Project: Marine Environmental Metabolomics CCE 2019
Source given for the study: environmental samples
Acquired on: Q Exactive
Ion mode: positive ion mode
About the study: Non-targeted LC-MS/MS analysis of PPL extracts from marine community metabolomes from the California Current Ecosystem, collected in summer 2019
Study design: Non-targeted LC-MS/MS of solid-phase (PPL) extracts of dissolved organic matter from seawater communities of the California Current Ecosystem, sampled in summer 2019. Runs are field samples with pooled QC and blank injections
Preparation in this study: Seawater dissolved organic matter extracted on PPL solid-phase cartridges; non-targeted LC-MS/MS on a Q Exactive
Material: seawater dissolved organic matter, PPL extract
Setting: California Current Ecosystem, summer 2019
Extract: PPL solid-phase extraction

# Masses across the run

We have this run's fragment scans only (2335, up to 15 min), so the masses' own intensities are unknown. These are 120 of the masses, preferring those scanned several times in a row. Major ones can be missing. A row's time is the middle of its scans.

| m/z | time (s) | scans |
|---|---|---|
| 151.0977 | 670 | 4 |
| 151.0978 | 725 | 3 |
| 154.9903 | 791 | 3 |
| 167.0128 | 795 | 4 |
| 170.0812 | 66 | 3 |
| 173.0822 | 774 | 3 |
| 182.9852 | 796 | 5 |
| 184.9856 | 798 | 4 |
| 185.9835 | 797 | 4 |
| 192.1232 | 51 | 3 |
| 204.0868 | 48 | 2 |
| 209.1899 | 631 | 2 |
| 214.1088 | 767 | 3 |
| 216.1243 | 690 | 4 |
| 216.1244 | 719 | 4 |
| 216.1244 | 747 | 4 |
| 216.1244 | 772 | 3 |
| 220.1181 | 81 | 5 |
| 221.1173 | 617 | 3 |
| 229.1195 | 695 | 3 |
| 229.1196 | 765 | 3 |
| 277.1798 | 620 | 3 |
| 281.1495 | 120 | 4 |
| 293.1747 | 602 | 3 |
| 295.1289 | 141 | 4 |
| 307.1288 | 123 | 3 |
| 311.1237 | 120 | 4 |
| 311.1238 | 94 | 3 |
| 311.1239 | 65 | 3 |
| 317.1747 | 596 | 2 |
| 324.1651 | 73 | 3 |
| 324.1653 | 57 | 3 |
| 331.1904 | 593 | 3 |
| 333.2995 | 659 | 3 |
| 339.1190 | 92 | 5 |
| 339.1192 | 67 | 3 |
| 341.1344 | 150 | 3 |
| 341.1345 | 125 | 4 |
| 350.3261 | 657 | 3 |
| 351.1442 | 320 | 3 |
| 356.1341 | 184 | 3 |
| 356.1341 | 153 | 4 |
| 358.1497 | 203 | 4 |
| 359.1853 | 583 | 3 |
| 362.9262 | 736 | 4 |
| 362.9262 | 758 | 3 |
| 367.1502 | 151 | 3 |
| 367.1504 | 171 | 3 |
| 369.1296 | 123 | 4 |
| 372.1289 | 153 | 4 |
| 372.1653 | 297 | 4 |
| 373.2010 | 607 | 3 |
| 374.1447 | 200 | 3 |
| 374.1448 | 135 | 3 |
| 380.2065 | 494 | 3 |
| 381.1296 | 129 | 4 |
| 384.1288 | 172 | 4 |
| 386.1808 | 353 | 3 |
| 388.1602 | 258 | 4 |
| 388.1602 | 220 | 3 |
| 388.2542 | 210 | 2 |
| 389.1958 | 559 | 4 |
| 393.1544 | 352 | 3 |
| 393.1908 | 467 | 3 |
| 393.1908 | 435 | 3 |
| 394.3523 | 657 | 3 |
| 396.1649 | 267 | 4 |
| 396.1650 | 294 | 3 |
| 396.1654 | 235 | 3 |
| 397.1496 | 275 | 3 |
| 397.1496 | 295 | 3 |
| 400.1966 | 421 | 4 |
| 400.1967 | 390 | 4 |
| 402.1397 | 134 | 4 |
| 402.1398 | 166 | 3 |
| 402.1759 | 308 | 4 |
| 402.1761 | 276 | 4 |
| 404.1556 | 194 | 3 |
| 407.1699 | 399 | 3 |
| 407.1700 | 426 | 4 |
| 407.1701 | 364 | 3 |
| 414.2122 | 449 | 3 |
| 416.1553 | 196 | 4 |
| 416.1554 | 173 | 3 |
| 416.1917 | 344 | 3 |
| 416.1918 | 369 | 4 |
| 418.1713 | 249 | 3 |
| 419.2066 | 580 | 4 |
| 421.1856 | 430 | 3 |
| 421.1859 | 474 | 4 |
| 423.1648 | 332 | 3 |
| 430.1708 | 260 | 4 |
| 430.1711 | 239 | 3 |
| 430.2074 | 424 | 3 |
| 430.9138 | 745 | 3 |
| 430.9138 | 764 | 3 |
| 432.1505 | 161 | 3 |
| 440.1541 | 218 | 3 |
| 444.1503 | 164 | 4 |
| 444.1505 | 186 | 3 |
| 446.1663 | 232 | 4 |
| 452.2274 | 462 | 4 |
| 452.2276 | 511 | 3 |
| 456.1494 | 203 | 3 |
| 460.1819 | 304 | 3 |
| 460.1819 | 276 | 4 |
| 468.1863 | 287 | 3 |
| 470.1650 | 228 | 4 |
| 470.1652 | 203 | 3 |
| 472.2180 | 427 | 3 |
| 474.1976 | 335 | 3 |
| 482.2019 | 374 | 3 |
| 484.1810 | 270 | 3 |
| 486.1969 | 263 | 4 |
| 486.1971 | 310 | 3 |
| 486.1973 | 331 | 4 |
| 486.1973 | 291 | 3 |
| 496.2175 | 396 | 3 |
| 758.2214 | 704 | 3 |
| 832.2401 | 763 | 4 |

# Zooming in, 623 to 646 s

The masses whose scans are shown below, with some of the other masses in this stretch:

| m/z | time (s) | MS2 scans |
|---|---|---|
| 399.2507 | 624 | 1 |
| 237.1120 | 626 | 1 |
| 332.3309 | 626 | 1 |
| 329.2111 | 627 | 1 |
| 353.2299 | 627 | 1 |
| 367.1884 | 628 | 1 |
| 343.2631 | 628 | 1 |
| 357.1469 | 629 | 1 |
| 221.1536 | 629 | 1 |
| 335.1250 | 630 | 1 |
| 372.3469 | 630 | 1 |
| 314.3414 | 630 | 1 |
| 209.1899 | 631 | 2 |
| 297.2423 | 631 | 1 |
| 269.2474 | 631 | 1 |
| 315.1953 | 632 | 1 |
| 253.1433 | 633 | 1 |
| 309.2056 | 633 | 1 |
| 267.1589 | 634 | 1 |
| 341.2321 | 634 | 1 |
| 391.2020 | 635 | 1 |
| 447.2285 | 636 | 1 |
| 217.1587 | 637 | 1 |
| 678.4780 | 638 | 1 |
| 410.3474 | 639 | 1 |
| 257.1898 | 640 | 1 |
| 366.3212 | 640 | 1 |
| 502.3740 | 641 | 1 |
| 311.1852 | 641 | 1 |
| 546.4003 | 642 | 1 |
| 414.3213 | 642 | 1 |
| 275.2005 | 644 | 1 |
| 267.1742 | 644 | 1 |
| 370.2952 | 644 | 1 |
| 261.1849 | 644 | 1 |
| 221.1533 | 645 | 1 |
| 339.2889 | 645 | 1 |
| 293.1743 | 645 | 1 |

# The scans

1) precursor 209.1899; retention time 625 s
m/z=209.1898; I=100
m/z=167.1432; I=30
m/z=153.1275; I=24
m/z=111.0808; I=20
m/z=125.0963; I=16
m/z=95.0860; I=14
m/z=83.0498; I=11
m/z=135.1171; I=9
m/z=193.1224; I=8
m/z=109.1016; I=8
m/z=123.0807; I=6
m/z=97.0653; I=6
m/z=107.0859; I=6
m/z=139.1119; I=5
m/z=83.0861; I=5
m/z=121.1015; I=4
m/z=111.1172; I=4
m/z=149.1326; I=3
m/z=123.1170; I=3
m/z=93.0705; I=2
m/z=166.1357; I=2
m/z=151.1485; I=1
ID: The ion is C14H25O+.
Annotated peaks:
- 209.1898 C14H25O+ precursor
- 167.1432 C11H19O+ loss of C3H6
- 153.1275 C10H17O+ loss of C4H8
- 151.1485 C11H19+ loss of C3H6O
- 149.1326 C11H17+ loss of C3H8O
- 139.1119 C9H15O+ loss of C5H10
- 135.1171 C10H15+ loss of C4H10O
- 125.0963 C8H13O+ loss of C6H12
- 123.1170 C9H15+ loss of C5H10O
- 123.0807 C8H11O+ loss of C6H14
- 121.1015 C9H13+ loss of C5H12O
- 111.1172 C8H15+ loss of C6H10O
- 111.0808 C7H11O+ loss of C7H14
- 109.1016 C8H13+
- 107.0859 C8H11+
- 97.0653 C6H9O+
- 95.0860 C7H11+
- 93.0705 C7H9+
- 83.0861 C6H11+
- 83.0498 C5H7O+

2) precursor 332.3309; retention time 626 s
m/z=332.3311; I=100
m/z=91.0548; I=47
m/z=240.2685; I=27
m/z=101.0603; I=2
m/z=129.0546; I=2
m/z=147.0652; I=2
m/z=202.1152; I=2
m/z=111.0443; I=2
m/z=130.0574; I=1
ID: Benzyl-dimethyl-tetradecylammonium, CCCCCCCCCCCCCC[N+](C)(C)Cc1ccccc1 or a close isomer (C23H42N, [M]+). Class: Benzene and substituted derivatives.
Annotated peaks:
- 332.3311 C23H42N+ precursor
- 240.2685 C16H34N+ loss of C7H8
- 91.0548 C7H7+

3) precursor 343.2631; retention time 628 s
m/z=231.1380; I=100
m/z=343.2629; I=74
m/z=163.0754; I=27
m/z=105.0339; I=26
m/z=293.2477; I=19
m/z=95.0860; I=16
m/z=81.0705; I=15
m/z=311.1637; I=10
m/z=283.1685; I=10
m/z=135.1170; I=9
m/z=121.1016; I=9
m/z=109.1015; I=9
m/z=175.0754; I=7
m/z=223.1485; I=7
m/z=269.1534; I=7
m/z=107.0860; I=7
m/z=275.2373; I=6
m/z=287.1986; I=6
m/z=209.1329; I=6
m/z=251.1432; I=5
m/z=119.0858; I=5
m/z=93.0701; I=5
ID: The ion is C23H35O2+.
Annotated peaks:
- 343.2629 C23H35O2+ precursor
- 293.2477 C19H33O2+ loss of C4H2
- 275.2373 C19H31O+ loss of C4H4O
- 231.1380 C15H19O2+
- 175.0754 C11H11O2+
- 163.0754 C10H11O2+
- 135.1170 C10H15+
- 121.1016 C9H13+
- 119.0858 C9H11+
- 109.1015 C8H13+
- 107.0860 C8H11+
- 105.0339 C7H5O+
- 95.0860 C7H11+
- 93.0701 C7H9+
- 81.0705 C6H9+

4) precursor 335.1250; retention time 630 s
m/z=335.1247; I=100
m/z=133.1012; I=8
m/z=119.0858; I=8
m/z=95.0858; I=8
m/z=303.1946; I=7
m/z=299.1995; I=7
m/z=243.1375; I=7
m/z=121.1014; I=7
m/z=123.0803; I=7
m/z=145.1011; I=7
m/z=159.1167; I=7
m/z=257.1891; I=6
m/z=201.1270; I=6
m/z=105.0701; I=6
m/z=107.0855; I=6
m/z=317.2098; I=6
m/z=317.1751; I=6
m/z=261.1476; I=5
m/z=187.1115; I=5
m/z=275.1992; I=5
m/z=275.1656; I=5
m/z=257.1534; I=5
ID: [M+Na]+ of C19H20O4; probably Benzyl butyl phthalate, CCCCOC(=O)c1ccccc1C(=O)OCc1ccccc1 or a near isomer. This ion alone may not settle the call.
Annotated peaks:
- 335.1247 C19H20NaO4+ precursor
- 187.1115 C13H15O+
- 159.1167 C12H15+
- 145.1011 C11H13+
- 133.1012 C10H13+
- 123.0803 C8H11O+
- 121.1014 C9H13+
- 119.0858 C9H11+
- 107.0855 C8H11+
- 105.0701 C8H9+
- 95.0858 C7H11+

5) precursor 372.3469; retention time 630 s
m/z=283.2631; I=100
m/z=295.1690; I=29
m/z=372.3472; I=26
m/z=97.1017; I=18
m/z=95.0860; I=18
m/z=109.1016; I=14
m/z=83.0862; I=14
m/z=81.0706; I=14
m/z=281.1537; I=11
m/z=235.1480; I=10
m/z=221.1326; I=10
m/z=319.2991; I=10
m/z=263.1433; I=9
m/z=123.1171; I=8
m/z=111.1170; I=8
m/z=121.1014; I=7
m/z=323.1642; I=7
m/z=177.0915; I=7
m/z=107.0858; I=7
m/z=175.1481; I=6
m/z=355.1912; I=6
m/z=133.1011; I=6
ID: The ion is C22H46NO3+.
Annotated peaks:
- 372.3472 C22H46NO3+ precursor
- 283.2631 C18H35O2+ loss of C4H11NO
- 175.1481 C13H19+
- 133.1011 C10H13+
- 123.1171 C9H15+
- 121.1014 C9H13+
- 111.1170 C8H15+
- 109.1016 C8H13+
- 107.0858 C8H11+
- 97.1017 C7H13+
- 95.0860 C7H11+
- 83.0862 C6H11+
- 81.0706 C6H9+

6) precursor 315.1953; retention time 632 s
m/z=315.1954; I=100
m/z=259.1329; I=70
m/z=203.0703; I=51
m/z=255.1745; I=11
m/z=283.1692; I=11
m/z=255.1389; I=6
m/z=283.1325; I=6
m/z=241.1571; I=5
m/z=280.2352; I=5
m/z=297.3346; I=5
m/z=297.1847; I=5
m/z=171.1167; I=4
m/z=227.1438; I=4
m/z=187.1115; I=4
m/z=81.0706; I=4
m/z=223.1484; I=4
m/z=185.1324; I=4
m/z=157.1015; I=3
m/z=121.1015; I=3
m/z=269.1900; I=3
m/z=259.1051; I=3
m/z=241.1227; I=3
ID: The ion is C20H27O3+.
Annotated peaks:
- 315.1954 C20H27O3+ precursor
- 269.1900 C19H25O+ loss of CH2O2
- 259.1329 C16H19O3+ loss of C4H8
- 255.1745 C18H23O+ loss of C2H4O2
- 255.1389 C17H19O2+ loss of C3H8O
- 241.1227 C16H17O2+ loss of C4H10O
- 227.1438 C16H19O+ loss of C4H8O2
- 223.1484 C17H19+ loss of C3H8O3
- 203.0703 C12H11O3+
- 187.1115 C13H15O+
- 185.1324 C14H17+
- 171.1167 C13H15+
- 157.1015 C12H13+
- 121.1015 C9H13+
- 81.0706 C6H9+

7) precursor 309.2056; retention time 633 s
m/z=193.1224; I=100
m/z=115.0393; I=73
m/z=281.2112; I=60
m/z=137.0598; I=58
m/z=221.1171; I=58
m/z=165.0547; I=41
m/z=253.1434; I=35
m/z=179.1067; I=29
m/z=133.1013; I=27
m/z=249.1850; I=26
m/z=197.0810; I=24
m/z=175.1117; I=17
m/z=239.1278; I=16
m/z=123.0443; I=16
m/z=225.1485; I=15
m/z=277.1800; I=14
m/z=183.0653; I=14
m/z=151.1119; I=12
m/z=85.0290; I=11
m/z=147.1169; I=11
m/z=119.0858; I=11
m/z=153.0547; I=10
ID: The ion is C18H29O4+.
Annotated peaks:
- 281.2112 C17H29O3+ loss of CO
- 277.1800 C17H25O3+ loss of CH4O
- 253.1434 C14H21O4+ loss of C4H8
- 249.1850 C16H25O2+ loss of C2H4O2
- 239.1278 C13H19O4+ loss of C5H10
- 225.1485 C13H21O3+ loss of C5H8O
- 221.1171 C13H17O3+ loss of C5H12O
- 197.0810 C10H13O4+
- 193.1224 C12H17O2+
- 183.0653 C9H11O4+
- 179.1067 C11H15O2+
- 175.1117 C12H15O+
- 165.0547 C9H9O3+
- 153.0547 C8H9O3+
- 151.1119 C10H15O+
- 147.1169 C11H15+
- 137.0598 C8H9O2+
- 133.1013 C10H13+
- 123.0443 C7H7O2+
- 119.0858 C9H11+
- 115.0393 C5H7O3+
- 85.0290 C4H5O2+

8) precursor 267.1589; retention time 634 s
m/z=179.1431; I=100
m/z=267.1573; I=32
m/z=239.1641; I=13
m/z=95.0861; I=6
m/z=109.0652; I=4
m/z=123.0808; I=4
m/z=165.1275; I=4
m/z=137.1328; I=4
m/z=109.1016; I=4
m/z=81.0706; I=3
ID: The ion is C15H23O4+.
Annotated peaks:
- 267.1573 C15H23O4+ precursor
- 239.1641 C14H23O3+ loss of CO
- 179.1431 C12H19O+ loss of C3H4O3
- 109.0652 C7H9O+
- 95.0861 C7H11+

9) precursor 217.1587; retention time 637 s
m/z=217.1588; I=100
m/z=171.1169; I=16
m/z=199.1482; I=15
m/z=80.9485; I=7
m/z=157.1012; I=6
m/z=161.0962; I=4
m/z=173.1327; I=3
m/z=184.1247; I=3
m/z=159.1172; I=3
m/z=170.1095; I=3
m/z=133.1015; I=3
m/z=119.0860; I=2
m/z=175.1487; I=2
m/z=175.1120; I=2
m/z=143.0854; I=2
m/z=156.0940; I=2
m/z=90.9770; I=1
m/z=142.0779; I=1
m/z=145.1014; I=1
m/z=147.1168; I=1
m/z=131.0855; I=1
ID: The ion is C15H21O+.
Annotated peaks:
- 217.1588 C15H21O+ precursor
- 199.1482 C15H19+ loss of H2O
- 184.1247 C14H16+•
- 175.1487 C13H19+ loss of C2H2O
- 175.1120 C12H15O+ loss of C3H6
- 173.1327 C13H17+ loss of C2H4O
- 171.1169 C13H15+ loss of C2H6O
- 170.1095 C13H14+•
- 161.0962 C11H13O+ loss of C4H8
- 159.1172 C12H15+ loss of C3H6O
- 157.1012 C12H13+ loss of C3H8O
- 147.1168 C11H15+ loss of C4H6O
- 145.1014 C11H13+ loss of C4H8O
- 143.0854 C11H11+ loss of C4H10O
- 133.1015 C10H13+ loss of C5H8O
- 119.0860 C9H11+ loss of C6H10O

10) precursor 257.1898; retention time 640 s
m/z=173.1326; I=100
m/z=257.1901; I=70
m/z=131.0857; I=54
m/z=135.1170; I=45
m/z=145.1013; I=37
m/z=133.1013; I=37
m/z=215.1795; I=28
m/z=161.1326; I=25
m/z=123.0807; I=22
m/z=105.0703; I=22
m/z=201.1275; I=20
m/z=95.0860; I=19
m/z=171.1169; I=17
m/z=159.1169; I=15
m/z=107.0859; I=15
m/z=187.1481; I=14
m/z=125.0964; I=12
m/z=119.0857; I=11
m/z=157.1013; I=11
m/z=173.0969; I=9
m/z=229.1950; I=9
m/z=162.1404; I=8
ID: The ion is C18H25O+.
Annotated peaks:
- 257.1901 C18H25O+ precursor
- 229.1950 C17H25+ loss of CO
- 215.1795 C16H23+ loss of C2H2O
- 201.1275 C14H17O+ loss of C4H8
- 187.1481 C14H19+ loss of C4H6O
- 173.1326 C13H17+ loss of C5H8O
- 173.0969 C12H13O+ loss of C6H12
- 171.1169 C13H15+ loss of C5H10O
- 161.1326 C12H17+ loss of C6H8O
- 159.1169 C12H15+ loss of C6H10O
- 157.1013 C12H13+
- 145.1013 C11H13+
- 135.1170 C10H15+
- 133.1013 C10H13+
- 131.0857 C10H11+
- 125.0964 C8H13O+
- 123.0807 C8H11O+
- 119.0857 C9H11+
- 107.0859 C8H11+
- 105.0703 C8H9+
- 95.0860 C7H11+

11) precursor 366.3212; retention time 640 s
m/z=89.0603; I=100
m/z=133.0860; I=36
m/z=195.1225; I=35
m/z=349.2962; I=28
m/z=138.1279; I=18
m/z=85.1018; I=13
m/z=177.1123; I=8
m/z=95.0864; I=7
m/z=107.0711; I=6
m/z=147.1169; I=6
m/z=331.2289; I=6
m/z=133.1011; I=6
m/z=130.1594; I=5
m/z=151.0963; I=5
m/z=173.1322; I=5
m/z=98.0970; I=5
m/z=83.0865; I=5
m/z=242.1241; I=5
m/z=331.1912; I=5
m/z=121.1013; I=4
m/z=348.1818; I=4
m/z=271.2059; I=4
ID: C19H44NO5+; most likely C19H40O5 as [M+NH4]+. No structure assigned. Class: Organooxygen compounds.
Structure candidates for C19H40O5 [M+NH4]+, most likely first:
- 2-[2-[2-(2-undecoxyethoxy)ethoxy]ethoxy]ethanol, CCCCCCCCCCCOCCOCCOCCOCCO, p=0.49
- not listed, p=0.51
Annotated peaks:
- 349.2962 C19H41O5+ loss of NH3
- 195.1225 C8H19O5+
- 173.1322 C13H17+
- 151.0963 C6H15O4+
- 147.1169 C11H15+
- 133.1011 C10H13+
- 121.1013 C9H13+
- 107.0711 C4H11O3+
- 95.0864 C7H11+
- 85.1018 C6H13+
- 83.0865 C6H11+

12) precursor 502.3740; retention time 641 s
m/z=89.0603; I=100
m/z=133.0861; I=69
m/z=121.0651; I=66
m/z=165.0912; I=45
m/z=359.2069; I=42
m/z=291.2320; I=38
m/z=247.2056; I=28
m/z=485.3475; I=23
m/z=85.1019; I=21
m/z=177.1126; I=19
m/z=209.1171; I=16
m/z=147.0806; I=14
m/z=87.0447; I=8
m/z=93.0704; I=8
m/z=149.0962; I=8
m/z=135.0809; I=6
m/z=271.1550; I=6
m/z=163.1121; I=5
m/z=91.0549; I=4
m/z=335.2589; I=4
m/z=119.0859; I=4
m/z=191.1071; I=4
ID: The ion is C27H52NO7+. Class: Benzene and substituted derivatives.
Annotated peaks:
- 485.3475 C27H49O7+ loss of NH3
- 359.2069 C18H31O7+
- 271.1550 C14H23O5+
- 247.2056 C17H27O+
- 209.1171 C12H17O3+
- 165.0912 C10H13O2+
- 163.1121 C11H15O+
- 149.0962 C10H13O+
- 147.0806 C10H11O+
- 135.0809 C9H11O+
- 121.0651 C8H9O+
- 93.0704 C7H9+
- 87.0447 C4H7O2+
- 85.1019 C6H13+

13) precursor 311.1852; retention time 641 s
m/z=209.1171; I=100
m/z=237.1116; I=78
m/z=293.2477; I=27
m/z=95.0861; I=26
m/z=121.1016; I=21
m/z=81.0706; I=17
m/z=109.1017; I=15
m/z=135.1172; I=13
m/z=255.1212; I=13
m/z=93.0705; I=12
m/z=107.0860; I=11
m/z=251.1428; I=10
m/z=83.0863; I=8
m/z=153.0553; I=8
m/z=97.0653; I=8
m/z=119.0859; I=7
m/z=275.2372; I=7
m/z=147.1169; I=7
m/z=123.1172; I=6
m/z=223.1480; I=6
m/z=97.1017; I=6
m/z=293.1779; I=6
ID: C17H27O5+; most likely C17H26O5 as [M+H]+. No structure assigned.
Annotated peaks:
- 209.1171 C12H17O3+
- 153.0553 C8H9O3+
- 147.1169 C11H15+
- 135.1172 C10H15+
- 123.1172 C9H15+
- 121.1016 C9H13+
- 119.0859 C9H11+
- 109.1017 C8H13+
- 107.0860 C8H11+
- 97.1017 C7H13+
- 97.0653 C6H9O+
- 95.0861 C7H11+
- 93.0705 C7H9+
- 83.0863 C6H11+
- 81.0706 C6H9+

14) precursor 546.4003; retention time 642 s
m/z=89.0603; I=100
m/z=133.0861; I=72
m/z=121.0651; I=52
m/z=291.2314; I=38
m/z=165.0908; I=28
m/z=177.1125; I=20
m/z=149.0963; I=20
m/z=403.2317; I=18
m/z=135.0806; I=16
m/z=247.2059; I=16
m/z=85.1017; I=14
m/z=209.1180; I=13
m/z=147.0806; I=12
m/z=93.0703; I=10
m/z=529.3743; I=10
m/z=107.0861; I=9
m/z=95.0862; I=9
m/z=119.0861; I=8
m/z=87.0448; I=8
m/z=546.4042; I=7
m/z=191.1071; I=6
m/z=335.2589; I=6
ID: The ion is C29H56NO8+. Class: Benzene and substituted derivatives.
Annotated peaks:
- 546.4042 C29H56NO8+ precursor
- 529.3743 C29H53O8+ loss of NH3
- 247.2059 C17H27O+
- 209.1180 C12H17O3+
- 191.1071 C12H15O2+
- 165.0908 C10H13O2+
- 149.0963 C10H13O+
- 147.0806 C10H11O+
- 135.0806 C9H11O+
- 121.0651 C8H9O+
- 119.0861 C9H11+
- 107.0861 C8H11+
- 95.0862 C7H11+
- 93.0703 C7H9+
- 87.0448 C4H7O2+
- 85.1017 C6H13+

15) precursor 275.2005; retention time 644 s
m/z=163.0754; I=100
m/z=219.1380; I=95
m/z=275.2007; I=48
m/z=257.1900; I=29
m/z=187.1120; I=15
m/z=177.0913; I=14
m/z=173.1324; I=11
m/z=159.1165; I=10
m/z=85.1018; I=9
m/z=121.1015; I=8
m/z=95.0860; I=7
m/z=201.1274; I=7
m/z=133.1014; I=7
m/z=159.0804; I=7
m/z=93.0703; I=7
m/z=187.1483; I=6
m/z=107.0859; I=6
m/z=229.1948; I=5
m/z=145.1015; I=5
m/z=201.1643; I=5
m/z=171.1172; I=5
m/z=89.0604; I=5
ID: The ion is C18H27O2+.
Annotated peaks:
- 275.2007 C18H27O2+ precursor
- 257.1900 C18H25O+ loss of H2O
- 219.1380 C14H19O2+ loss of C4H8
- 201.1643 C15H21+ loss of C3H6O2
- 201.1274 C14H17O+ loss of C4H10O
- 187.1483 C14H19+ loss of C4H8O2
- 187.1120 C13H15O+ loss of C5H12O
- 177.0913 C11H13O2+ loss of C7H14
- 173.1324 C13H17+
- 171.1172 C13H15+
- 163.0754 C10H11O2+
- 159.1165 C12H15+
- 159.0804 C11H11O+
- 145.1015 C11H13+
- 133.1014 C10H13+
- 121.1015 C9H13+
- 107.0859 C8H11+
- 95.0860 C7H11+
- 93.0703 C7H9+
- 85.1018 C6H13+

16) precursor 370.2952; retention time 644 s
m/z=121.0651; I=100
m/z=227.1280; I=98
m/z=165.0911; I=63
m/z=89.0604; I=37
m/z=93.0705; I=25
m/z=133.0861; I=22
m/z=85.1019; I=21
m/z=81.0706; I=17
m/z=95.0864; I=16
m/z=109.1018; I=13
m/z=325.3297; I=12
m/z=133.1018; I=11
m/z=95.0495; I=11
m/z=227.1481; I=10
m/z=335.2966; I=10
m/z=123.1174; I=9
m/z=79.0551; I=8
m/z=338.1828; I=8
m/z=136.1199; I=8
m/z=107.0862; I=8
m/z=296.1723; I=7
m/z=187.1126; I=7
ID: C21H40NO4+; most likely C21H36O4 as [M+NH4]+. No structure assigned.
Structure candidates for C21H36O4 [M+NH4]+, most likely first:
- CCCCCCC(C)(C)c1ccc(OCCOCCOCCO)cc1, p=0.29
- not listed, p=0.71
Annotated peaks:
- 227.1280 C12H19O4+
- 187.1126 C13H15O+
- 165.0911 C10H13O2+
- 133.1018 C10H13+
- 123.1174 C9H15+
- 121.0651 C8H9O+
- 109.1018 C8H13+
- 107.0862 C8H11+
- 95.0864 C7H11+
- 95.0495 C6H7O+
- 93.0705 C7H9+
- 85.1019 C6H13+
- 81.0706 C6H9+
- 79.0551 C6H7+

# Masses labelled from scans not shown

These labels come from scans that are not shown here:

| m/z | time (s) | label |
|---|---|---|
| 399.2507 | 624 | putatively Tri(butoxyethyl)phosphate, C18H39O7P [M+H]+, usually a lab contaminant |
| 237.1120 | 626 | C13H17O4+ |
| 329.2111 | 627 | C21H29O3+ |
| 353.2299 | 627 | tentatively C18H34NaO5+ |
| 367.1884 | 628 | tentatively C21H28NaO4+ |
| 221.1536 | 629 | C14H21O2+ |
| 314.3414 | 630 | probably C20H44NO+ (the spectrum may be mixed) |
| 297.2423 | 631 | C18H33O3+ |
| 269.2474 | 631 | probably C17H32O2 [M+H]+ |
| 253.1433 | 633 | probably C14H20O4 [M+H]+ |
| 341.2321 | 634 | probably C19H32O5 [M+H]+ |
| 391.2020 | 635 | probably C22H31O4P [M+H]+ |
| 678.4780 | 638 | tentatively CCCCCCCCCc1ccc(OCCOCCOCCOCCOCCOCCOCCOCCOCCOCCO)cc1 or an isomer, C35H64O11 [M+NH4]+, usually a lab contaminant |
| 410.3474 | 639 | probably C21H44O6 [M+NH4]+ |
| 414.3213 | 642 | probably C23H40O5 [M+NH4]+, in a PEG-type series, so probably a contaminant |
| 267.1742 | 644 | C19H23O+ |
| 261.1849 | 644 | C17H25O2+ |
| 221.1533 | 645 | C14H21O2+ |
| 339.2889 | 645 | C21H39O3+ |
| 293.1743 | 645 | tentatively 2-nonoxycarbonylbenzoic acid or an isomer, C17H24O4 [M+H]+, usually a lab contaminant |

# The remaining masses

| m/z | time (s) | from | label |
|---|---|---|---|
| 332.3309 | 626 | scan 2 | Benzyl-dimethyl-tetradecylammonium or an isomer, C23H42N [M]+, usually a lab contaminant |
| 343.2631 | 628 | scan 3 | C23H35O2+ |
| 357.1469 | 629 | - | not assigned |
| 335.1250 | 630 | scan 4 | likely Benzyl butyl phthalate or an isomer, C19H20O4 [M+Na]+, usually a lab contaminant |
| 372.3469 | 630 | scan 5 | C22H46NO3+ |
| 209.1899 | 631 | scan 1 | C14H25O+ |
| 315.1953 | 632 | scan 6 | C20H27O3+ |
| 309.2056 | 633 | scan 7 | C18H29O4+ |
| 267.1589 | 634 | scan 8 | C15H23O4+ |
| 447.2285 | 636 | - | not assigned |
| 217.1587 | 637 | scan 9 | C15H21O+ |
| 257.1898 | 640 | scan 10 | C18H25O+ |
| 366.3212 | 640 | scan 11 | probably C19H40O5 [M+NH4]+ |
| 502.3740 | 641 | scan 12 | C27H52NO7+, in a PEG-type series, so probably a contaminant |
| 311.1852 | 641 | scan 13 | probably C17H26O5 [M+H]+ |
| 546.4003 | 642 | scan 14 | C29H56NO8+, in a PEG-type series, so probably a contaminant |
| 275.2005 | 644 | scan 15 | C18H27O2+ |
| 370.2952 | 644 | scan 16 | probably C21H36O4 [M+NH4]+, in a PEG-type series, so probably a contaminant |